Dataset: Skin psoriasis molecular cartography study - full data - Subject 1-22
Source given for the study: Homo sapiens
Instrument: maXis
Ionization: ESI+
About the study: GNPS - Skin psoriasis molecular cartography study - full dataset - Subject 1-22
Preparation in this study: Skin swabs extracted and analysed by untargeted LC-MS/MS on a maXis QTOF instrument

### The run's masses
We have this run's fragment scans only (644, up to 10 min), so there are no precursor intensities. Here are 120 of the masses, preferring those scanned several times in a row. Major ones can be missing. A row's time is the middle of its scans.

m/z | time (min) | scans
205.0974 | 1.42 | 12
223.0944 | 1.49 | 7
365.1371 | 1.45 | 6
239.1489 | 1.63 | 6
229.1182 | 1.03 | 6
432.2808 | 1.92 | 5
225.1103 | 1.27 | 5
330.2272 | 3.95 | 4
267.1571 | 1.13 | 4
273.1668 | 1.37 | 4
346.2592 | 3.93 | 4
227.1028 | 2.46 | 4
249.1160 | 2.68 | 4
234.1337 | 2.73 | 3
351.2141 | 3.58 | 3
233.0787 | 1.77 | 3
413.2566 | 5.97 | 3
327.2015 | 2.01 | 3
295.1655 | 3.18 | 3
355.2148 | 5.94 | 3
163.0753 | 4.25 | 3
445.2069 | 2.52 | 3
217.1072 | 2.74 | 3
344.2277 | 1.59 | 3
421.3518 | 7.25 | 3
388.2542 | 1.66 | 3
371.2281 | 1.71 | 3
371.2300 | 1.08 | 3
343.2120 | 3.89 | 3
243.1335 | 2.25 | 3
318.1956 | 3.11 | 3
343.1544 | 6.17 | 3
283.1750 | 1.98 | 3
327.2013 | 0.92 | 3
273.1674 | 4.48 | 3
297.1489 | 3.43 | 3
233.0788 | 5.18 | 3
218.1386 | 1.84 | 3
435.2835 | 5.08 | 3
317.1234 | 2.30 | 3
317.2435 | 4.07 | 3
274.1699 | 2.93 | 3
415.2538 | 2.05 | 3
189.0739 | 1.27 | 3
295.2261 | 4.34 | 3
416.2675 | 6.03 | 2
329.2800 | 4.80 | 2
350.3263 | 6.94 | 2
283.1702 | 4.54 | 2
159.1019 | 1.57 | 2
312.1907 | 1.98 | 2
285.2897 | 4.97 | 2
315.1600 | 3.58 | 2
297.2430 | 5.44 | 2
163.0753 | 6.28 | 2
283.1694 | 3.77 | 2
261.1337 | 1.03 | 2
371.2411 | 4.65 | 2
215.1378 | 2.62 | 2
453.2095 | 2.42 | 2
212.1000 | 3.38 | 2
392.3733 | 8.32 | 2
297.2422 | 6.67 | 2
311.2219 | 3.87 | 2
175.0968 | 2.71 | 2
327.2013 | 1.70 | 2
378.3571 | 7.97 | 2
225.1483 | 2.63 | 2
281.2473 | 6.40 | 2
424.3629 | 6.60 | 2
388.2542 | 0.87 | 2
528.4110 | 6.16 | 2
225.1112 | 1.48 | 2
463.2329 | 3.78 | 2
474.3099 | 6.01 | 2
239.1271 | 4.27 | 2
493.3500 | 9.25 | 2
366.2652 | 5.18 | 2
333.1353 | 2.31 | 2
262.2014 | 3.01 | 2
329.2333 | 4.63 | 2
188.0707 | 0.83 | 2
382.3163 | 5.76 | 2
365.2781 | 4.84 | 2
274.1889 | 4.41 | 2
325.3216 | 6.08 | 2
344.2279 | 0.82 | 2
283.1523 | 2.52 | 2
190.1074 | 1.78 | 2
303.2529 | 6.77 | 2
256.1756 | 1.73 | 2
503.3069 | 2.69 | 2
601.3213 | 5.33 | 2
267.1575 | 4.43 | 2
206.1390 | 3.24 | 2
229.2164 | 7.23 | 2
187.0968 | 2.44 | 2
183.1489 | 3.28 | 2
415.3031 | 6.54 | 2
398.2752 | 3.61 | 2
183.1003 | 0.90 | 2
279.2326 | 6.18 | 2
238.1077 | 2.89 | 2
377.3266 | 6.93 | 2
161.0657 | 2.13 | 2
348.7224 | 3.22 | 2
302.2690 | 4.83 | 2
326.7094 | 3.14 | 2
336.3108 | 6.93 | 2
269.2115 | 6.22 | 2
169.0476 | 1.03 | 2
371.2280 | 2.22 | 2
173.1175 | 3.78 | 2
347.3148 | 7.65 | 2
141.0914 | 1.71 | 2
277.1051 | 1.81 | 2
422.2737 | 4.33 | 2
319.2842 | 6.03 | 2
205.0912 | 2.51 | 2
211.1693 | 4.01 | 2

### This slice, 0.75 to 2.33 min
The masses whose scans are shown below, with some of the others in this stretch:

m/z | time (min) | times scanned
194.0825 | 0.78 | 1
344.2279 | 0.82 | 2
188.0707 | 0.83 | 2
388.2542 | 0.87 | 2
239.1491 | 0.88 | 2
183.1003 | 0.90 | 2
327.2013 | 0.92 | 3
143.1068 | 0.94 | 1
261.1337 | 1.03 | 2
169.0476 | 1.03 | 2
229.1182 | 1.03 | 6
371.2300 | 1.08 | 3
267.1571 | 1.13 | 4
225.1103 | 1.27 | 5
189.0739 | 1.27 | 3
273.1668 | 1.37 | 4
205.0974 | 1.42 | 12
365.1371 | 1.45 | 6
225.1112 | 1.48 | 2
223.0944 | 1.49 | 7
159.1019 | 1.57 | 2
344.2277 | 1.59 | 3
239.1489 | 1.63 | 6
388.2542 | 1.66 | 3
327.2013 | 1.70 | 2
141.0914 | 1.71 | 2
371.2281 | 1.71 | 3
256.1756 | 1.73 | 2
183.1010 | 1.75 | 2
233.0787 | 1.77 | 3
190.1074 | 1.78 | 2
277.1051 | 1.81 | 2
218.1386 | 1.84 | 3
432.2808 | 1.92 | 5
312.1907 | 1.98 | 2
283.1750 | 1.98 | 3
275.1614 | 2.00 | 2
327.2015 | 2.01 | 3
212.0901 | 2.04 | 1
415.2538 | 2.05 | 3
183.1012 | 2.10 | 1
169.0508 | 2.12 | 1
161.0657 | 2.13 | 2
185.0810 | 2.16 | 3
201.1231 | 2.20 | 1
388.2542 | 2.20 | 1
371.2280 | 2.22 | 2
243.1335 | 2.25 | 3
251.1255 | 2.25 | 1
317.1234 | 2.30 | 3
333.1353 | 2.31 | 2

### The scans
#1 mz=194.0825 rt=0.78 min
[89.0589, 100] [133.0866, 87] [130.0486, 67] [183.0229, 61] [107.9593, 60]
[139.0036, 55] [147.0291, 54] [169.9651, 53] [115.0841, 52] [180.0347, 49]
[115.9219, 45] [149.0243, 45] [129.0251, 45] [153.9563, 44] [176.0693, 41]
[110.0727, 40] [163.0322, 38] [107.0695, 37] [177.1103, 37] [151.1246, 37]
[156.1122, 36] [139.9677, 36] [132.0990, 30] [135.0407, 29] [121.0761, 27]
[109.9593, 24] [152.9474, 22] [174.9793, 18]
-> Ion formula probably C10H12NO3+. The call may need more than this one scan. Much of the strong signal is not assigned to this ion.

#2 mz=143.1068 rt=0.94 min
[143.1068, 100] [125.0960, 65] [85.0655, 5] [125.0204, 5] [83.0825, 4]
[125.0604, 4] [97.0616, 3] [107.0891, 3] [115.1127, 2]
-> C8H15O2+; most likely C8H14O2 as [M+H]+. No structure assigned. (p = 0.77).
Annotated peaks:
- m/z 85.0655 C5H9O+ loss of C3H6O
- m/z 125.0960 C8H13O+ loss of H2O
- m/z 143.1068 precursor

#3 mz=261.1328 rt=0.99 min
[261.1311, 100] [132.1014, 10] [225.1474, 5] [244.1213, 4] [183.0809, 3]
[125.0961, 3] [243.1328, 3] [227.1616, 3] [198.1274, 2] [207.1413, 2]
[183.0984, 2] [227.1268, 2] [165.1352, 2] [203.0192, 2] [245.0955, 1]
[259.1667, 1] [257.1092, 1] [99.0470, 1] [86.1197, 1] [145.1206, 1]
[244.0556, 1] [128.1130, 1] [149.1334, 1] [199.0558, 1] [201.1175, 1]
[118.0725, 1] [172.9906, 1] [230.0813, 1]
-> By mass alone: 149.1334 C11H17+.

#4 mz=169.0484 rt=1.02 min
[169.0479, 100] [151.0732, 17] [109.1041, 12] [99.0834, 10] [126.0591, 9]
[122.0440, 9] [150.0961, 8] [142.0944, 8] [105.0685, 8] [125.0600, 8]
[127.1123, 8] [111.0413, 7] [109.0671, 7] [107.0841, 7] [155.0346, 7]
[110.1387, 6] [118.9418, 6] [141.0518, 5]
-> Ion formula probably C6H10NaO4+. This scan alone may not settle the call.

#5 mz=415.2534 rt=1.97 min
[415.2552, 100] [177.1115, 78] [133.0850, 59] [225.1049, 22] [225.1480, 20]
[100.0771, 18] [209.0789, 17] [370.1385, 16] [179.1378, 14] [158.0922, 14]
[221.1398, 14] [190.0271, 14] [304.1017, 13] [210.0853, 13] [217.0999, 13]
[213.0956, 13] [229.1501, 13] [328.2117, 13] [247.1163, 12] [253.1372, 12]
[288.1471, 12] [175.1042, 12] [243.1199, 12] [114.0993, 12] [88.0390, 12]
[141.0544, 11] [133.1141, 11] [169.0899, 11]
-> Composition C18H39O10+; not identified further. This scan alone may not settle the call.

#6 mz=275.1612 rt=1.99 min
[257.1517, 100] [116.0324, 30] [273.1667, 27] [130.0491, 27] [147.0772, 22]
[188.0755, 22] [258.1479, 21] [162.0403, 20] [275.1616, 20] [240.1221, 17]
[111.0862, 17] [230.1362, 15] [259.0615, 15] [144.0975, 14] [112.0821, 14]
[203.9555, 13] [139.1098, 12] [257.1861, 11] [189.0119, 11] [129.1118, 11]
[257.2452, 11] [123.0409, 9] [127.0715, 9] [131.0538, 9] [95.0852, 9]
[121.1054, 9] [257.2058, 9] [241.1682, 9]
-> Mass differences fit H2O to 257.1517. Ranked ion formulas (unconfirmed): C12H23N2O5+, score 0.56. If right, neutral C12H22N2O5, [M+H]+. If C12H23N2O5+: peaks explained: 257.1517 C12H21N2O4+, 240.1221 C12H18NO4+, 162.0403 C5H8NO5+, 147.0772 C5H11N2O3+, 130.0491 C5H8NO3+, 123.0409 C2H7N2O4+, 95.0852 C7H11+.

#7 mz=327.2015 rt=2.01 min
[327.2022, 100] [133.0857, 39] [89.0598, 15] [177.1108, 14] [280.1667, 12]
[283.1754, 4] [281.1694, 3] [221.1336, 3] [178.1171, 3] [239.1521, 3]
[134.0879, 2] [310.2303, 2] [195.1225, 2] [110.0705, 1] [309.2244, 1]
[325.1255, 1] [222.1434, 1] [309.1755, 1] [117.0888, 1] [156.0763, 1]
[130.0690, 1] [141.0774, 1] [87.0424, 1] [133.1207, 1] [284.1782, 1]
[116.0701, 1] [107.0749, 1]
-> Tentatively heptaethylene glycol, OCCOCCOCCOCCOCCOCCOCCO (C14H30O8, [M+H]+). (p = 0.54). Likely class: Organooxygen compounds. This scan alone may not settle the call.
Annotated peaks:
- m/z 89.0598 C4H9O2+
- m/z 133.0857 C6H13O3+ loss of C8H18O5
- m/z 195.1225 C8H19O5+ loss of C6H12O3
- m/z 283.1754 C12H27O7+ loss of C2H4O
- m/z 327.2022 precursor
Structure candidates for C14H30O8 [M+H]+, most likely first:
- heptaethylene glycol, OCCOCCOCCOCCOCCOCCOCCO: 54%
- none of these: 46%

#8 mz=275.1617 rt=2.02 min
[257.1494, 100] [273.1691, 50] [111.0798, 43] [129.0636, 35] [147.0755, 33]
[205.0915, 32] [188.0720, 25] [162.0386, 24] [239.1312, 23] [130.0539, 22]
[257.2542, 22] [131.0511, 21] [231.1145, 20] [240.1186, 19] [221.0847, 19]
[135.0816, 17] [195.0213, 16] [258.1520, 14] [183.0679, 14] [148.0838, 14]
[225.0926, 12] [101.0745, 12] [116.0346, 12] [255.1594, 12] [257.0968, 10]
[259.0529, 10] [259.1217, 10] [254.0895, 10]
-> By mass alone: 135.0816 C9H11O+, 116.0346 C4H6NO3+.

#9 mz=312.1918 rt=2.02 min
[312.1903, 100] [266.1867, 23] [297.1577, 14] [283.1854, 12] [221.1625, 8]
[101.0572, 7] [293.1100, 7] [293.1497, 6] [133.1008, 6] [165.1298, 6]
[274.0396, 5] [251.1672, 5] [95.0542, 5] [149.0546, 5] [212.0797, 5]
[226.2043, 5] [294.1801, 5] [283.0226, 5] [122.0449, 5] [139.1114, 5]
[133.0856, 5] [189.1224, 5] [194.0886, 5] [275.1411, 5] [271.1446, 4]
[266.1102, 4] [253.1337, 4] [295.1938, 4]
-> Ion formula probably C15H26N3O4+. This scan alone may not settle the call.

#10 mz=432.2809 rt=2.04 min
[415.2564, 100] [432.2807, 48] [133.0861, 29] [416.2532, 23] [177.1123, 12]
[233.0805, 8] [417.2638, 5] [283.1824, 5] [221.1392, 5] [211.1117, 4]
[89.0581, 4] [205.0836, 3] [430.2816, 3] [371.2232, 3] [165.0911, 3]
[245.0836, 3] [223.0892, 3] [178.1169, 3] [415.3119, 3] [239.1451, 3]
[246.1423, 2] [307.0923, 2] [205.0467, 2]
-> [M+NH4]+ of C18H38O10, probably Nonaethylene glycol, OCCOCCOCCOCCOCCOCCOCCOCCOCCO. (p = 0.83). Likely class: Organooxygen compounds.
Annotated peaks:
- m/z 133.0861 C6H13O3+ (*CCOCCOCCO)
- m/z 177.1123 C8H17O4+ (*CCOCCOCCOCCO)
- m/z 211.1117 C15H15O+
- m/z 221.1392 C10H21O5+ (*CCOCCOCCOCCOCCO)
- m/z 415.2564 C18H39O10+ loss of NH3
- m/z 432.2807 precursor
Structure candidates for C18H38O10 [M+NH4]+, most likely first:
- Nonaethylene glycol, OCCOCCOCCOCCOCCOCCOCCOCCOCCO: 83%
- none of these: 17%

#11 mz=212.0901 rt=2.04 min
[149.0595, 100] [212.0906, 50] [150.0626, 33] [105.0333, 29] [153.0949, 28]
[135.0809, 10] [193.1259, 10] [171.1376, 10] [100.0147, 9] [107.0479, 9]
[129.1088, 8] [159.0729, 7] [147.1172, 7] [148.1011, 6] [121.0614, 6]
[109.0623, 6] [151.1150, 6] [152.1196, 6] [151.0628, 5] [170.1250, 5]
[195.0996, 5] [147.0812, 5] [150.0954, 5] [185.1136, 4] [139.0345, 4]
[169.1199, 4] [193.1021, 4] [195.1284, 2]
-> Ion formula probably C10H14NO4+. This scan alone may not settle the call. (p = 0.79).
Annotated peaks:
- m/z 105.0333 C7H5O+ loss of C3H9NO3
- m/z 135.0809 C9H11O+ loss of CH3NO3
- m/z 149.0595 C9H9O2+ loss of CH5NO2
- m/z 212.0906 precursor

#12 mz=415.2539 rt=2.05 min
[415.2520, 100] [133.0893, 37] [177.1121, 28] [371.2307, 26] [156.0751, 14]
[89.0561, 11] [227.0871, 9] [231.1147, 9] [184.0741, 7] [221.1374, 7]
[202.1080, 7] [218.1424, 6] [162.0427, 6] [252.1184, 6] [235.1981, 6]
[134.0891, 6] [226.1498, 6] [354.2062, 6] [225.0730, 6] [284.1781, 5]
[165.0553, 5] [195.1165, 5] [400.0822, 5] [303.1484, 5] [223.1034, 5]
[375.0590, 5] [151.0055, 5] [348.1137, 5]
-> Composition C18H39O10+; not identified further.

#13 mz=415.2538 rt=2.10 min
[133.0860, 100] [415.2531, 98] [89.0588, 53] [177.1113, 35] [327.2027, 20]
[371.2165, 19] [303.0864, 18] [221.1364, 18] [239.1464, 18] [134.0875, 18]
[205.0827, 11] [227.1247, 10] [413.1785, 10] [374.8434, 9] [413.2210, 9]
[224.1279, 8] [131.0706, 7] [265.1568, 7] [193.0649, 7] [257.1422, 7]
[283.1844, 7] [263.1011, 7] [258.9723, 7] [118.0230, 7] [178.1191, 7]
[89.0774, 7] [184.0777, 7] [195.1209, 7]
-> [M+H]+ of C18H38O10, probably Nonaethylene glycol, OCCOCCOCCOCCOCCOCCOCCOCCOCCO. (p = 0.82). Likely class: Organooxygen compounds.
Annotated peaks:
- m/z 89.0588 C4H9O2+ (*CCOCCO)
- m/z 131.0706 C6H11O3+
- m/z 133.0860 C6H13O3+ (*CCOCCOCCO)
- m/z 177.1113 C8H17O4+ (*CCOCCOCCOCCO)
- m/z 327.2027 C14H31O8+ (*OCCOCCOCCOCCOCCOCCOCCO)
- m/z 415.2531 precursor
Structure candidates for C18H38O10 [M+H]+, most likely first:
- Nonaethylene glycol, OCCOCCOCCOCCOCCOCCOCCOCCOCCO: 82%
- OCCOCCOCCOCC(COCCO)COCCOCCOCCO: 4%
- COCOCOCCCOCOCCCOCOCCCOCCOCCO: 3%
- none of these: 11%

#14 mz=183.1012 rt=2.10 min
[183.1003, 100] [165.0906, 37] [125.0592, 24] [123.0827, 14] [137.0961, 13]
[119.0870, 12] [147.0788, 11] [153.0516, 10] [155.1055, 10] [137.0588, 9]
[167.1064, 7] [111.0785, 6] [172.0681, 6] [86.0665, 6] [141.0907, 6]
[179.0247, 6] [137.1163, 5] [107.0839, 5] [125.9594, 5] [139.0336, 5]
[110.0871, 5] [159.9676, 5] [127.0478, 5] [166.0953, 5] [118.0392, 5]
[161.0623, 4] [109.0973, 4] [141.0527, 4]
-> C10H15O3+; most likely C10H14O3 as [M+H]+. No structure assigned.

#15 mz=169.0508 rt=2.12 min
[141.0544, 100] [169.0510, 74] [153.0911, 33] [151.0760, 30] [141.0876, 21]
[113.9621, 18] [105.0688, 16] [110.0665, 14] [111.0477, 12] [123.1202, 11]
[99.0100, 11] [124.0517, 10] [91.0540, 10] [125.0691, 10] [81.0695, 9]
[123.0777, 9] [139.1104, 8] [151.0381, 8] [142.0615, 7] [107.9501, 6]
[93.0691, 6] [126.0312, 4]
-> Composition C8H9O4+; not identified further. This scan alone may not settle the call.

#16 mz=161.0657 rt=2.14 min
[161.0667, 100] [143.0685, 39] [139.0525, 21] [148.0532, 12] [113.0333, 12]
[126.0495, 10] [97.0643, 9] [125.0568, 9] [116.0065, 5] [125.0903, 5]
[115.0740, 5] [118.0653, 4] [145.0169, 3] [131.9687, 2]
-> Mass differences fit HCl to 125.0903.

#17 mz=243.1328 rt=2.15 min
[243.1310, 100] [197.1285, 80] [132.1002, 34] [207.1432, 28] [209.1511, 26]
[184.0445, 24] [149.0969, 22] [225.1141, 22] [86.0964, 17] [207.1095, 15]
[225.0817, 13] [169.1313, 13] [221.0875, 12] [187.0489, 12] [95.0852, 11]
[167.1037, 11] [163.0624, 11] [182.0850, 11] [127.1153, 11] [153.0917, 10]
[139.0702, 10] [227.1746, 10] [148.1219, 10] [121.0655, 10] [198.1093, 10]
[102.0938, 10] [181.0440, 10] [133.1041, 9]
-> Mass differences fit CH2O2 to 197.1285. By mass alone: 121.0655 C8H9O+, 95.0852 C7H11+, 86.0964 C5H12N+.

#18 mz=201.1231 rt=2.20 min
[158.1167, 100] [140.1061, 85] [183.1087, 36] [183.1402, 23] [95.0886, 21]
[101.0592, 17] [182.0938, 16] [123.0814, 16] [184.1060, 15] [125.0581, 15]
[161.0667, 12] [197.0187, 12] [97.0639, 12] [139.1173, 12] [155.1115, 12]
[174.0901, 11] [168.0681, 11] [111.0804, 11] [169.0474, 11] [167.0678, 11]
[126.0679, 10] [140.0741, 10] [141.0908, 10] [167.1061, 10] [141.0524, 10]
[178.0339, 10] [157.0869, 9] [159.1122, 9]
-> C9H17N2O3+; most likely C9H16N2O3 as [M+H]+. No structure assigned. (p = 0.83).
Annotated peaks:
- m/z 97.0639 C6H9O+ loss of C3H8N2O2
- m/z 101.0592 C5H9O2+ loss of C4H8N2O
- m/z 111.0804 C7H11O+ loss of C2H6N2O2
- m/z 123.0814 C8H11O+ loss of CH6N2O2
- m/z 140.1061 C8H14NO+ loss of CH3NO2
- m/z 141.0908 C8H13O2+ loss of CH4N2O
- m/z 157.0869 C8H13O3+ loss of CH4N2
- m/z 158.1167 C8H16NO2+ loss of HNCO
- m/z 159.1122 C7H15N2O2+ loss of C2H2O
Structure candidates for C9H16N2O3 [M+H]+, most likely first:
- 4-[(carbamoylamino)methyl]cyclohexane-1-carboxylic acid, NC(=O)NCC1CCC(C(=O)O)CC1: 5%
- 2-[(carbamoylamino)methylidene]heptanoic acid, CCCCCC(=CNC(N)=O)C(=O)O: 5%
- none of these: 90%

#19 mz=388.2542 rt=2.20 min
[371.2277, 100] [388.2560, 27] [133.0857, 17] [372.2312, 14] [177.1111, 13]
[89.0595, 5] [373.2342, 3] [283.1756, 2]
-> [M+NH4]+ of C16H34O9, probably Octaethylene glycol, OCCOCCOCCOCCOCCOCCOCCOCCO. (p = 0.89). Likely class: Organooxygen compounds.
Annotated peaks:
- m/z 89.0595 C4H9O2+ (*CCOCCO)
- m/z 133.0857 C6H13O3+ (*CCOCCOCCO)
- m/z 177.1111 C8H17O4+ (*CCOCCOCCOCCO)
- m/z 371.2277 C16H35O9+ loss of NH3
- m/z 388.2560 precursor
Structure candidates for C16H34O9 [M+NH4]+, most likely first:
- Octaethylene glycol, OCCOCCOCCOCCOCCOCCOCCOCCO: 89%
- none of these: 11%

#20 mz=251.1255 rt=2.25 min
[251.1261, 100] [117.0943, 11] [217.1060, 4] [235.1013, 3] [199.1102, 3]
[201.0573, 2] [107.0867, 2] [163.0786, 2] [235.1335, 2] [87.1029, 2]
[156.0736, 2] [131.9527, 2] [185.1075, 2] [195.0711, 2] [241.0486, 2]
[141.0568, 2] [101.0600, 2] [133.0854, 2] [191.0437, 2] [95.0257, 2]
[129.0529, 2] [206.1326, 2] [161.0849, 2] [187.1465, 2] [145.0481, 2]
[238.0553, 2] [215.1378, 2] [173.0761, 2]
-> Ion formula probably C12H20NaO4+. This scan alone may not settle the call.

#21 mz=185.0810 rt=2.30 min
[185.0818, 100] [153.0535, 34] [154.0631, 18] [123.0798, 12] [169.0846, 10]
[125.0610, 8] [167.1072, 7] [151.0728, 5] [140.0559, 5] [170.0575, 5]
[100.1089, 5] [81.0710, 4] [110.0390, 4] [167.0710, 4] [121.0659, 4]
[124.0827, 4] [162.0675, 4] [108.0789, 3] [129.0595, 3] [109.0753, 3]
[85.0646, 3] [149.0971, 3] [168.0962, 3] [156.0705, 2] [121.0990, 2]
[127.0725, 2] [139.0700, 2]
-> Likely 3,4,5-Trimethoxyphenol, COc1cc(O)cc(OC)c1OC or a close isomer (C9H12O4, [M+H]+). (p = 0.71). Likely class: Phenols.
Annotated peaks:
- m/z 81.0710 C6H9+ loss of C3H4O4
- m/z 85.0646 C5H9O+ loss of C4H4O3
- m/z 121.0659 C8H9O+ loss of CH2O2 + H2O
- m/z 123.0798 C8H11O+ loss of CH2O3
- m/z 125.0610 C7H9O2+ loss of C2H4O2
- m/z 153.0535 C8H9O3+ loss of CH4O
- m/z 154.0631 C8H10O3+•
- m/z 167.0710 C9H11O3+ loss of H2O
- m/z 170.0575 C8H10O4+•
- m/z 185.0818 precursor
Structure candidates for C9H12O4 [M+H]+, most likely first:
- 3,4,5-Trimethoxyphenol, COc1cc(O)cc(OC)c1OC: 22%
- 2,4,5-trimethoxyphenol, COc1cc(OC)c(OC)cc1O: 6%
- 2,3,5-trimethoxyphenol, COc1cc(O)c(OC)c(OC)c1: 4%
- none of these: 68%

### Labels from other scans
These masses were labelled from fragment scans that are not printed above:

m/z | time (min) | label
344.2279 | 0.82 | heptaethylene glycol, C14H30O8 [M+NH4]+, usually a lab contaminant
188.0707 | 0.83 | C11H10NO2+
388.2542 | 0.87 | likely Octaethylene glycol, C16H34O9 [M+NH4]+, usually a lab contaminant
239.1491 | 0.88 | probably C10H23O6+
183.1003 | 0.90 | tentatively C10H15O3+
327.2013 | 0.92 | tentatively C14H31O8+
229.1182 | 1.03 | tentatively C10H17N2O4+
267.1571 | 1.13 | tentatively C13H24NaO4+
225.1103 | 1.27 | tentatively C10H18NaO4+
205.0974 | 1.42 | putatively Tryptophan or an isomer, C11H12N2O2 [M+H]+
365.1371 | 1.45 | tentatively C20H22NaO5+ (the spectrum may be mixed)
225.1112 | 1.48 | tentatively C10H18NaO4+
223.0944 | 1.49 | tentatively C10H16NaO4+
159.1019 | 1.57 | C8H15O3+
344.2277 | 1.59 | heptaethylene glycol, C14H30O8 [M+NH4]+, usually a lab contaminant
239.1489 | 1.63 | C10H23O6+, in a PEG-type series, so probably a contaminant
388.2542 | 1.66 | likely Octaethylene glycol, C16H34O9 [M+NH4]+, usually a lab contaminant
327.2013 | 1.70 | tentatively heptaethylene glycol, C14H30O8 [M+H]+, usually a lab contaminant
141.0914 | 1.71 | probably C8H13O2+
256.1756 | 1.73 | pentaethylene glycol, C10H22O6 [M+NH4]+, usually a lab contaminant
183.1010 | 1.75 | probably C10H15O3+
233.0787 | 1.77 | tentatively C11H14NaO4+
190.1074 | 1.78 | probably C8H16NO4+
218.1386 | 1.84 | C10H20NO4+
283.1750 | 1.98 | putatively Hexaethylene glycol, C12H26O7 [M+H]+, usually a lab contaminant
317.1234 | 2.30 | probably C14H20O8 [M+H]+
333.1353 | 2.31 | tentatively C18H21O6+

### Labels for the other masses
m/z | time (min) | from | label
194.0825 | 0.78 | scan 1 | tentatively C10H12NO3+ (the spectrum may be mixed)
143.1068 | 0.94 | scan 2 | probably C8H14O2 [M+H]+
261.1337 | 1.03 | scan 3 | not assigned
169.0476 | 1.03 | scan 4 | tentatively C6H10NaO4+
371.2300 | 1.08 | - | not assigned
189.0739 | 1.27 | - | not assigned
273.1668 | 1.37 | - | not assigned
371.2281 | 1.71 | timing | probably [M+H]+ of the molecule that gives 388.2542 (likely Octaethylene glycol), usually a lab contaminant
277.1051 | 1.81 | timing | probably [M+K]+ of the molecule that gives 256.1756 (pentaethylene glycol), usually a lab contaminant
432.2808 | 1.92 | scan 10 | likely Nonaethylene glycol, C18H38O10 [M+NH4]+, usually a lab contaminant
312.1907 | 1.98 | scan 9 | tentatively C15H26N3O4+
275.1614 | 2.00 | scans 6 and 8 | not assigned
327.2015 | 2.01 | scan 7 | tentatively heptaethylene glycol, C14H30O8 [M+H]+, usually a lab contaminant
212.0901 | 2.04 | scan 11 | tentatively C10H14NO4+
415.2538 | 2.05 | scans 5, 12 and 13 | likely Nonaethylene glycol, C18H38O10 [M+H]+, usually a lab contaminant
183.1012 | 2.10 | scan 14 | probably C10H14O3 [M+H]+
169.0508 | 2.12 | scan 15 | probably C8H9O4+
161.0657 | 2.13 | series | probably an ethoxylated polymer, in a series with steps of C2H4O
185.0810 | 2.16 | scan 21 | likely 3,4,5-Trimethoxyphenol or an isomer, C9H12O4 [M+H]+
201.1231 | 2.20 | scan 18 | probably C9H16N2O3 [M+H]+
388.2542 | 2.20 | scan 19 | likely Octaethylene glycol, C16H34O9 [M+NH4]+, usually a lab contaminant
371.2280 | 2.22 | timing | probably [M+H]+ of the molecule that gives 388.2542 (likely Octaethylene glycol), usually a lab contaminant
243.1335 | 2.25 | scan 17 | not assigned
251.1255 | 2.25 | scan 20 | tentatively C12H20NaO4+

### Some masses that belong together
- At 1.66 min, 2 masses probably come from one molecule, likely Octaethylene glycol (C16H34O9), usually a lab contaminant: 388.2542 [M+NH4]+ and 371.2281 [M+H]+.
- At 1.73 min, 2 masses probably come from one molecule, pentaethylene glycol (C10H22O6), usually a lab contaminant: 256.1756 [M+NH4]+ and 277.1051 [M+K]+.
- At 2.20 min, 2 masses probably come from one molecule, likely Octaethylene glycol (C16H34O9), usually a lab contaminant: 388.2542 [M+NH4]+ and 371.2280 [M+H]+.